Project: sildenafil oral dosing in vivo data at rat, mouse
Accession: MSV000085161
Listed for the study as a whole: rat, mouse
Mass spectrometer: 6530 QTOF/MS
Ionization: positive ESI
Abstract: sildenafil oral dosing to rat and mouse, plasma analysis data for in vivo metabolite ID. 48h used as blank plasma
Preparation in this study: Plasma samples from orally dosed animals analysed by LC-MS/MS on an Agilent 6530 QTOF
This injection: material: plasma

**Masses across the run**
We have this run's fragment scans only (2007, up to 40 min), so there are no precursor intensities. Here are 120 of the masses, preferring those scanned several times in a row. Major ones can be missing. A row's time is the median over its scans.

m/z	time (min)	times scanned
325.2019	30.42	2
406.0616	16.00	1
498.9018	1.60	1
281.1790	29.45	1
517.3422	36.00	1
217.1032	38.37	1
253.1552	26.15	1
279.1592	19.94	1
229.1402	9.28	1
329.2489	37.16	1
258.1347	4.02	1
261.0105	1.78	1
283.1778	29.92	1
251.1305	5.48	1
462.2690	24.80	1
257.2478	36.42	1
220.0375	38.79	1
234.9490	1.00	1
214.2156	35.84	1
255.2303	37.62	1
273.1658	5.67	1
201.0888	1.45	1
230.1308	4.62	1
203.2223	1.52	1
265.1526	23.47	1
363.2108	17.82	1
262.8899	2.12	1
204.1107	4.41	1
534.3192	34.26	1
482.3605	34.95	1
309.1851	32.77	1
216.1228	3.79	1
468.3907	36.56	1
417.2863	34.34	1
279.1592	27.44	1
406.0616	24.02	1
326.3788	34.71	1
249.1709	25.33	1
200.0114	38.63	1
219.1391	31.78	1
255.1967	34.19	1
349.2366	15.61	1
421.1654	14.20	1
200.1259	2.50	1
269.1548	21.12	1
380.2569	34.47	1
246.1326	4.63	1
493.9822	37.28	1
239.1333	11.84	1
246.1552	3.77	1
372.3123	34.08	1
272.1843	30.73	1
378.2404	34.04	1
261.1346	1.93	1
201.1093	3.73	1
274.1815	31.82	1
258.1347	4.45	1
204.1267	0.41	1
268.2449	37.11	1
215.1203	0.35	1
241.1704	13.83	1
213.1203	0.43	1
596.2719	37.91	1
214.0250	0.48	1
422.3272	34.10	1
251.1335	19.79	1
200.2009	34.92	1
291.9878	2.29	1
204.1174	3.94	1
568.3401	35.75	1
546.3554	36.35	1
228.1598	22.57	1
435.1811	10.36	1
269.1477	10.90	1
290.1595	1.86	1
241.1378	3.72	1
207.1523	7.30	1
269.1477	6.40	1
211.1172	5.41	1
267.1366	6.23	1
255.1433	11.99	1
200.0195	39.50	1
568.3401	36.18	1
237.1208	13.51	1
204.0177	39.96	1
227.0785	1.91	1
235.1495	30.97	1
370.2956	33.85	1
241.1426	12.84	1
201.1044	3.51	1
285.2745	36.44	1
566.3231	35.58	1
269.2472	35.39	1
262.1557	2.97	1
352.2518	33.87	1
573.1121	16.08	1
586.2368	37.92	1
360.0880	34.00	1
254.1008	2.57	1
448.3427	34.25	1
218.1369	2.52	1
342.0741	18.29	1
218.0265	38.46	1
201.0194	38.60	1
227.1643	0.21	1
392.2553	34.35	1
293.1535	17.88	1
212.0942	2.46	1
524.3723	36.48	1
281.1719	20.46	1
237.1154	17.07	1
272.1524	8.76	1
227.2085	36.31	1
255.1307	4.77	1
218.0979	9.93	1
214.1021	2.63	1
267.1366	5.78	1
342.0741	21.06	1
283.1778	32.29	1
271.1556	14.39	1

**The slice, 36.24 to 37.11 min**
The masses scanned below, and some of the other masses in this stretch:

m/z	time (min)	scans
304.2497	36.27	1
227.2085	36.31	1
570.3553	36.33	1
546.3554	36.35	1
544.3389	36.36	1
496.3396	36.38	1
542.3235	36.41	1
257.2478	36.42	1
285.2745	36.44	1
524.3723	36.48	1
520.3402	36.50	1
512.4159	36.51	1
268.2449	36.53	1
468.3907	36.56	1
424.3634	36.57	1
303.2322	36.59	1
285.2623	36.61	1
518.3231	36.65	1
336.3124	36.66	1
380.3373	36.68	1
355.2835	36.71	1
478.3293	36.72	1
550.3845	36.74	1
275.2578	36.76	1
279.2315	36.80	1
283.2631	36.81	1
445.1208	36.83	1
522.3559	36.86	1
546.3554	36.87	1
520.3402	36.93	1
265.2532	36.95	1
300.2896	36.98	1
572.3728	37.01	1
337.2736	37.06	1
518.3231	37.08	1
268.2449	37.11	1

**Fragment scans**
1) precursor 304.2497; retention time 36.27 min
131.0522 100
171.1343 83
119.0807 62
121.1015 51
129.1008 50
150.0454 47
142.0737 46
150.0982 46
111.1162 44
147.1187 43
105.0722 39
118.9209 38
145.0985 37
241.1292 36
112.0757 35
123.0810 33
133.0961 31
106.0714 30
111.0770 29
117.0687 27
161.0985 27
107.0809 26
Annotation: Low-mass fragments fit 111.1162 C8H15+. No formula scored well. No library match.

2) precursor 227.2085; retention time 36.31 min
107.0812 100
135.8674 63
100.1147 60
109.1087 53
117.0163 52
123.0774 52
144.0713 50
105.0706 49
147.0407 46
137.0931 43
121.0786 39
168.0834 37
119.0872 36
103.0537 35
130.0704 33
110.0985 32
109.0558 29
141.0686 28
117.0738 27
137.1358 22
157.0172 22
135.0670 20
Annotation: No formula scored well. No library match.

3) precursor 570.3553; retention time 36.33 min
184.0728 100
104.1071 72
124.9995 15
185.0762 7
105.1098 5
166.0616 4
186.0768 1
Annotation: Lipid: LPC 22:5 (C30H52NO7P, [M+H]+).
Assigned peaks:
- 184.0728 C5H15NO4P+
- 124.9995 C2H6O4P+
- 104.1071 C5H14NO+

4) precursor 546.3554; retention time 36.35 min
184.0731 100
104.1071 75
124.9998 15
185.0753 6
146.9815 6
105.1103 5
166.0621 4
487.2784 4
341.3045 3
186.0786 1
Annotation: Likely the lipid LPC 20:3 (C28H52NO7P, [M+H]+).
Assigned peaks:
- 184.0731 C5H15NO4P+
- 166.0621 C5H13NO3P+
- 124.9998 C2H6O4P+
- 104.1071 C5H14NO+

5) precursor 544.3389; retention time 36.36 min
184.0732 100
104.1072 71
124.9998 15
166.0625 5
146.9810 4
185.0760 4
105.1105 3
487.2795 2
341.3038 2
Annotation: Likely the lipid LPC 20:4 (C28H50NO7P, [M+H]+).
Assigned peaks:
- 184.0732 C5H15NO4P+
- 166.0625 C5H13NO3P+
- 124.9998 C2H6O4P+
- 104.1072 C5H14NO+

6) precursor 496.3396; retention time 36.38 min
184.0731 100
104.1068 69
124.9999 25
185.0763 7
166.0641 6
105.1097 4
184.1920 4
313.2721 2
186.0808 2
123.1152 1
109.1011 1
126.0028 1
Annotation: [M+H]+ of LPC 16:0, C24H50NO7P (rule-based lipid annotation).
Assigned peaks:
- 184.0731 C5H15NO4P+
- 124.9999 C2H6O4P+
- 104.1068 C5H14NO+

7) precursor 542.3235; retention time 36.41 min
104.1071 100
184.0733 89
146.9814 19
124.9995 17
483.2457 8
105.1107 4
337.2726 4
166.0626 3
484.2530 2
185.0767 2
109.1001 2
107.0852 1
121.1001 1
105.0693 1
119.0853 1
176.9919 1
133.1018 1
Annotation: Likely the lipid LPC 20:5 (C28H48NO7P, [M+H]+).
Assigned peaks:
- 184.0733 C5H15NO4P+
- 124.9995 C2H6O4P+
- 104.1071 C5H14NO+

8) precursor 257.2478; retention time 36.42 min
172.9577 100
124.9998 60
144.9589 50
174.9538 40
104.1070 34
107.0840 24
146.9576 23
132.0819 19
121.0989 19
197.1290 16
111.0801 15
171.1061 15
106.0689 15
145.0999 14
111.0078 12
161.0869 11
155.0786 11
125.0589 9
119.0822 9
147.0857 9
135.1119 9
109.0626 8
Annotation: Tentative composition C16H33O2+. Much of the strong signal is not assigned to this ion.

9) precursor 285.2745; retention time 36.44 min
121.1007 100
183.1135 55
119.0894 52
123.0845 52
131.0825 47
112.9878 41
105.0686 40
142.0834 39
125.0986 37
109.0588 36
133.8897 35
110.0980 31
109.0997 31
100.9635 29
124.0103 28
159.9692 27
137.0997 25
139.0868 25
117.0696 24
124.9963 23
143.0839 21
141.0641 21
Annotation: No formula scored well. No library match.

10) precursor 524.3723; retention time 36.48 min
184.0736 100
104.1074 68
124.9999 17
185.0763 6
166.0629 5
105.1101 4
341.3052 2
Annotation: Fragments are those of a lysophosphatidylcholine. Mass fits LPC 18:0, C26H54NO7P, as [M+H]+.
Assigned peaks:
- 184.0736 C5H15NO4P+
- 166.0629 C5H13NO3P+
- 124.9999 C2H6O4P+
- 104.1074 C5H14NO+

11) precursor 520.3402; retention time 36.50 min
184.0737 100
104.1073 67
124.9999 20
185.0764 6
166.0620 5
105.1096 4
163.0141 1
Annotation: Level 3: LPC 18:2 | C26H50NO7P | [M+H]+.
Assigned peaks:
- 184.0737 C5H15NO4P+
- 166.0620 C5H13NO3P+
- 124.9999 C2H6O4P+
- 104.1073 C5H14NO+

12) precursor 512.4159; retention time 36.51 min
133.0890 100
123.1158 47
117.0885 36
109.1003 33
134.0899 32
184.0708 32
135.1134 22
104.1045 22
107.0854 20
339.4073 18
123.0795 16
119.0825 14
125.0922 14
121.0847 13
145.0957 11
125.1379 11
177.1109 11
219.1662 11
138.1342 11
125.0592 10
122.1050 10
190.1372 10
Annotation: Low-mass fragments fit 107.0854 C8H11+. No formula scored well. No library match.

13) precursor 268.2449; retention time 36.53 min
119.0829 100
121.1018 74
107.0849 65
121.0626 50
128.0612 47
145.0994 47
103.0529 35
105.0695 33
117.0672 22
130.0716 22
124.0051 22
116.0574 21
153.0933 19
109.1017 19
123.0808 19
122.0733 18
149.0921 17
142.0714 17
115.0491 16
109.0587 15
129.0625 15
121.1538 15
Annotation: No formula scored well. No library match.

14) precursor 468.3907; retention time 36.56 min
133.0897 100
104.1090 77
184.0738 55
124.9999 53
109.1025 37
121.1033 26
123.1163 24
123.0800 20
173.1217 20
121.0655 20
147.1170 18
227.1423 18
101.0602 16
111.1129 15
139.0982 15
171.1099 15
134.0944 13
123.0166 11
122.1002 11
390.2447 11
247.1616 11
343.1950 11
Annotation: Low-mass fragments fit 147.1170 C11H15+, 123.1163 C9H15+, 121.0655 C8H9O+, 101.0602 C5H9O2+. No formula scored well. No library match.

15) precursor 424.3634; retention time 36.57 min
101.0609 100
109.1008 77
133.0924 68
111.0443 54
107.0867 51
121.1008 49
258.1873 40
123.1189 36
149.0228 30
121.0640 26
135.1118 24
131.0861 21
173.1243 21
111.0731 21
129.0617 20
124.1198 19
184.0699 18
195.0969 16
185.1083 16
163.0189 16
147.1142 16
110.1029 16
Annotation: Low-mass fragments fit 131.0861 C10H11+, 121.1008 C9H13+, 111.0443 C6H7O2+, 109.1008 C8H13+. No formula scored well. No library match.

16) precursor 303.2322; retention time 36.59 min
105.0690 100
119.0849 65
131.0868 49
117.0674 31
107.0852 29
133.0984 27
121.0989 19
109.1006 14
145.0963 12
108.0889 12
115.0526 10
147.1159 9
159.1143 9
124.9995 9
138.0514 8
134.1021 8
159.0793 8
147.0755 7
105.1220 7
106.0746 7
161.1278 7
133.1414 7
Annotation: The ion is C20H31O2+.
Assigned peaks:
- 119.0849 C9H11+
- 109.1006 C8H13+
- 107.0852 C8H11+
- 105.0690 C8H9+
Ranked candidates for C20H30O2 [M+H]+:
- Methyl-1-testosterone, CC12C=CC(=O)CC1CCC1C2CCC2(C)C1CCC2(C)O (0.07)
- Metenolone, CC1=CC(=O)CC2CCC3C4CCC(O)C4(C)CCC3C12C (0.04)
- something else (0.89)

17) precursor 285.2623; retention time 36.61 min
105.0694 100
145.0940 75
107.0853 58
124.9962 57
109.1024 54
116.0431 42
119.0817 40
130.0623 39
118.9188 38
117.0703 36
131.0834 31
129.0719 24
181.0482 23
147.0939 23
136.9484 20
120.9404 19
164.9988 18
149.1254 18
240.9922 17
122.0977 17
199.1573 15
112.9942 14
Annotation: No formula scored well. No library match.

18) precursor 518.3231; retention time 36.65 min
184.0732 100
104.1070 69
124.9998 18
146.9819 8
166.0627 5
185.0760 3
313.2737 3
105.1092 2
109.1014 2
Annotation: C26H49NO7P+; most likely C26H48NO7P as [M+H]+. No structure assigned. Class: Glycerophospholipids.
Assigned peaks:
- 184.0732 C5H15NO4P+
- 166.0627 C5H13NO3P+
- 124.9998 C2H6O4P+
- 104.1070 C5H14NO+

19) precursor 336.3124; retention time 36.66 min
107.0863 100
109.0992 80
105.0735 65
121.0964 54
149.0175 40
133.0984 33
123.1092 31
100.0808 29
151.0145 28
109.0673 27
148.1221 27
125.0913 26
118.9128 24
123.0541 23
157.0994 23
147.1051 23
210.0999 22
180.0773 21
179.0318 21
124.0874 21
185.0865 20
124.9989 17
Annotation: Low-mass fragments fit 121.0964 C4H13N2O2+, 107.0863 C8H11+. No formula scored well. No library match.

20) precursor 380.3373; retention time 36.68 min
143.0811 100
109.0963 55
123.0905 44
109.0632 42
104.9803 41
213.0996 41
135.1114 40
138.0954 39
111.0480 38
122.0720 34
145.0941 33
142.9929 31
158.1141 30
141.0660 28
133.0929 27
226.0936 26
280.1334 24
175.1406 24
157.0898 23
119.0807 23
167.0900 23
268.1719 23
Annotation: Low-mass fragments fit 143.0811 C6H11N2O2+, 141.0660 C6H9N2O2+. No formula scored well. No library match.

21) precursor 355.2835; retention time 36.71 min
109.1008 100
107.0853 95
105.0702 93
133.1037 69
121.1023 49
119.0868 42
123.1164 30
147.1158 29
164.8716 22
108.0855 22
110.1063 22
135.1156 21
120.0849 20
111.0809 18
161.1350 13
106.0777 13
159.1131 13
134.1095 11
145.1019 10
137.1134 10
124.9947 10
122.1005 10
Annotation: The ion is C21H39O4+.
Assigned peaks:
- 145.1019 C11H13+
- 123.1164 C9H15+
- 111.0809 C7H11O+
- 109.1008 C8H13+
- 107.0853 C8H11+
- 106.0777 C8H10+•
- 105.0702 C8H9+

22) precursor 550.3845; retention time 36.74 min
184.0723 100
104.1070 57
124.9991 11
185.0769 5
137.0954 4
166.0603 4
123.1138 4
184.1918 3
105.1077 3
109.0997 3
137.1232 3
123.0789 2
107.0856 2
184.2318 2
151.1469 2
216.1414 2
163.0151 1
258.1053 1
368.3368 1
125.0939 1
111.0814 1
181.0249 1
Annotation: Lipid: LPC 20:1 (C28H56NO7P, [M+H]+). Double-bond position and branching are not determined.
Assigned peaks:
- 124.9991 C2H6O4P+
- 104.1070 C5H14NO+

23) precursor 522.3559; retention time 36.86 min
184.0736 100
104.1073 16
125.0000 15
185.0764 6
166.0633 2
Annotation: Fragments are those of a lysophosphatidylcholine. Mass fits LPC 18:1, C26H52NO7P, as [M+H]+. Double-bond position and branching are not determined.
Assigned peaks:
- 184.0736 C5H15NO4P+
- 125.0000 C2H6O4P+
- 104.1073 C5H14NO+

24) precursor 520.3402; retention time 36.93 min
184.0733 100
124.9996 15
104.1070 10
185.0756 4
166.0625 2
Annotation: [M+H]+ of LPC 18:2, C26H50NO7P (rule-based lipid annotation).
Assigned peaks:
- 184.0733 C5H15NO4P+
- 124.9996 C2H6O4P+
- 104.1070 C5H14NO+

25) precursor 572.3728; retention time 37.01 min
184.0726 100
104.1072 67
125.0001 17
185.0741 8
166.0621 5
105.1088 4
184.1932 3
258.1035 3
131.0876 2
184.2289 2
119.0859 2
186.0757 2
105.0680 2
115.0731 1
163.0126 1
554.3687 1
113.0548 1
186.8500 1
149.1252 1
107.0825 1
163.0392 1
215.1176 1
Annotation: Fragments are those of a lysophosphatidylcholine. Mass fits LPC 22:4, C30H54NO7P, as [M+H]+.
Assigned peaks:
- 184.0726 C5H15NO4P+
- 166.0621 C5H13NO3P+
- 125.0001 C2H6O4P+
- 104.1072 C5H14NO+

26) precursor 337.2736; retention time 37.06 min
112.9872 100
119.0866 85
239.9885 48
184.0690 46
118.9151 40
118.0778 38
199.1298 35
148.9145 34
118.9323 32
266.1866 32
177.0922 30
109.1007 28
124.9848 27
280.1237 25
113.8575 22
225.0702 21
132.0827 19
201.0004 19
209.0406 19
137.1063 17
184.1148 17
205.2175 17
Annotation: Tentative composition C21H37O3+. Much of the strong signal is not assigned to this ion.

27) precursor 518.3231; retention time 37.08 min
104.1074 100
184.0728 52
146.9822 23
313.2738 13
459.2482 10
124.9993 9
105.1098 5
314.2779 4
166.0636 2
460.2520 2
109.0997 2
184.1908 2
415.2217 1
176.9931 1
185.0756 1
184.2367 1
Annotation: Level 3: C24H50NO7P | [M+Na]+ | LPC 16:0 or isomer.
Assigned peaks:
- 459.2482 C21H41NaO7P+ (C3H9N lost)
- 415.2217 C19H37NaO6P+
- 313.2738 C19H37O3+
- 176.9931 C3H7NaO5P+
- 146.9822 C2H5NaO4P+
- 104.1074 C5H14NO+

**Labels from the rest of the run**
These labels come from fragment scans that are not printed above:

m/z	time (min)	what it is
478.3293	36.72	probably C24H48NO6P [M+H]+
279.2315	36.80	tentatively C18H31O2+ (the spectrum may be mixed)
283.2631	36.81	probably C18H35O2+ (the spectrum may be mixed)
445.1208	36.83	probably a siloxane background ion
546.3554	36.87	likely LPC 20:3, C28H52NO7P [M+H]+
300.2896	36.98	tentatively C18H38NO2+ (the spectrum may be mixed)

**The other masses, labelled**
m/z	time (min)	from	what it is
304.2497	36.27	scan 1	unknown
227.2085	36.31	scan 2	unknown
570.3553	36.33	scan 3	LPC 22:5, C30H52NO7P [M+H]+
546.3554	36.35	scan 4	likely LPC 20:3, C28H52NO7P [M+H]+
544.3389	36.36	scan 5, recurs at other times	likely LPC 20:4, C28H50NO7P [M+H]+ (perhaps background, or a peak's tail)
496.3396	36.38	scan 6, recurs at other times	LPC 16:0, C24H50NO7P [M+H]+ (perhaps background, or a peak's tail)
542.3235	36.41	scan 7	likely LPC 20:5, C28H48NO7P [M+H]+
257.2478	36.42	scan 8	tentatively C16H33O2+ (the spectrum may be mixed)
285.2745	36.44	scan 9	unknown
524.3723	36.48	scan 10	LPC 18:0, C26H54NO7P [M+H]+
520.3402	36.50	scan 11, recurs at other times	LPC 18:2, C26H50NO7P [M+H]+ (perhaps background, or a peak's tail)
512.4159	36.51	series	probably an ethoxylated polymer, one of a series with steps of C2H4O
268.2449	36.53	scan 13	unknown
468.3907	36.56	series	probably an ethoxylated polymer, one of a series with steps of C2H4O
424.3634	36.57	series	probably an ethoxylated polymer, one of a series with steps of C2H4O
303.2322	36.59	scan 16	C20H31O2+
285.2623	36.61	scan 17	unknown
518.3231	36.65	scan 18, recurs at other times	probably C26H48NO7P [M+H]+ (perhaps background, or a peak's tail)
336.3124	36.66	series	probably an ethoxylated polymer, one of a series with steps of C2H4O
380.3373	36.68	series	probably an ethoxylated polymer, one of a series with steps of C2H4O
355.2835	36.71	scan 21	C21H39O4+
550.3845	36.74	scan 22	LPC 20:1, C28H56NO7P [M+H]+
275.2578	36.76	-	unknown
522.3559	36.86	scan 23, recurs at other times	LPC 18:1, C26H52NO7P [M+H]+ (perhaps background, or a peak's tail)
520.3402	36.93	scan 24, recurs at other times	LPC 18:2, C26H50NO7P [M+H]+ (perhaps background, or a peak's tail)
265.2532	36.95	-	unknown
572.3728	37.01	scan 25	LPC 22:4, C30H54NO7P [M+H]+
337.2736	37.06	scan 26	tentatively C21H37O3+ (the spectrum may be mixed)
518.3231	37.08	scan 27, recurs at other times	tentatively LPC 16:0 or an isomer, C24H50NO7P [M+Na]+ (perhaps background, or a peak's tail)
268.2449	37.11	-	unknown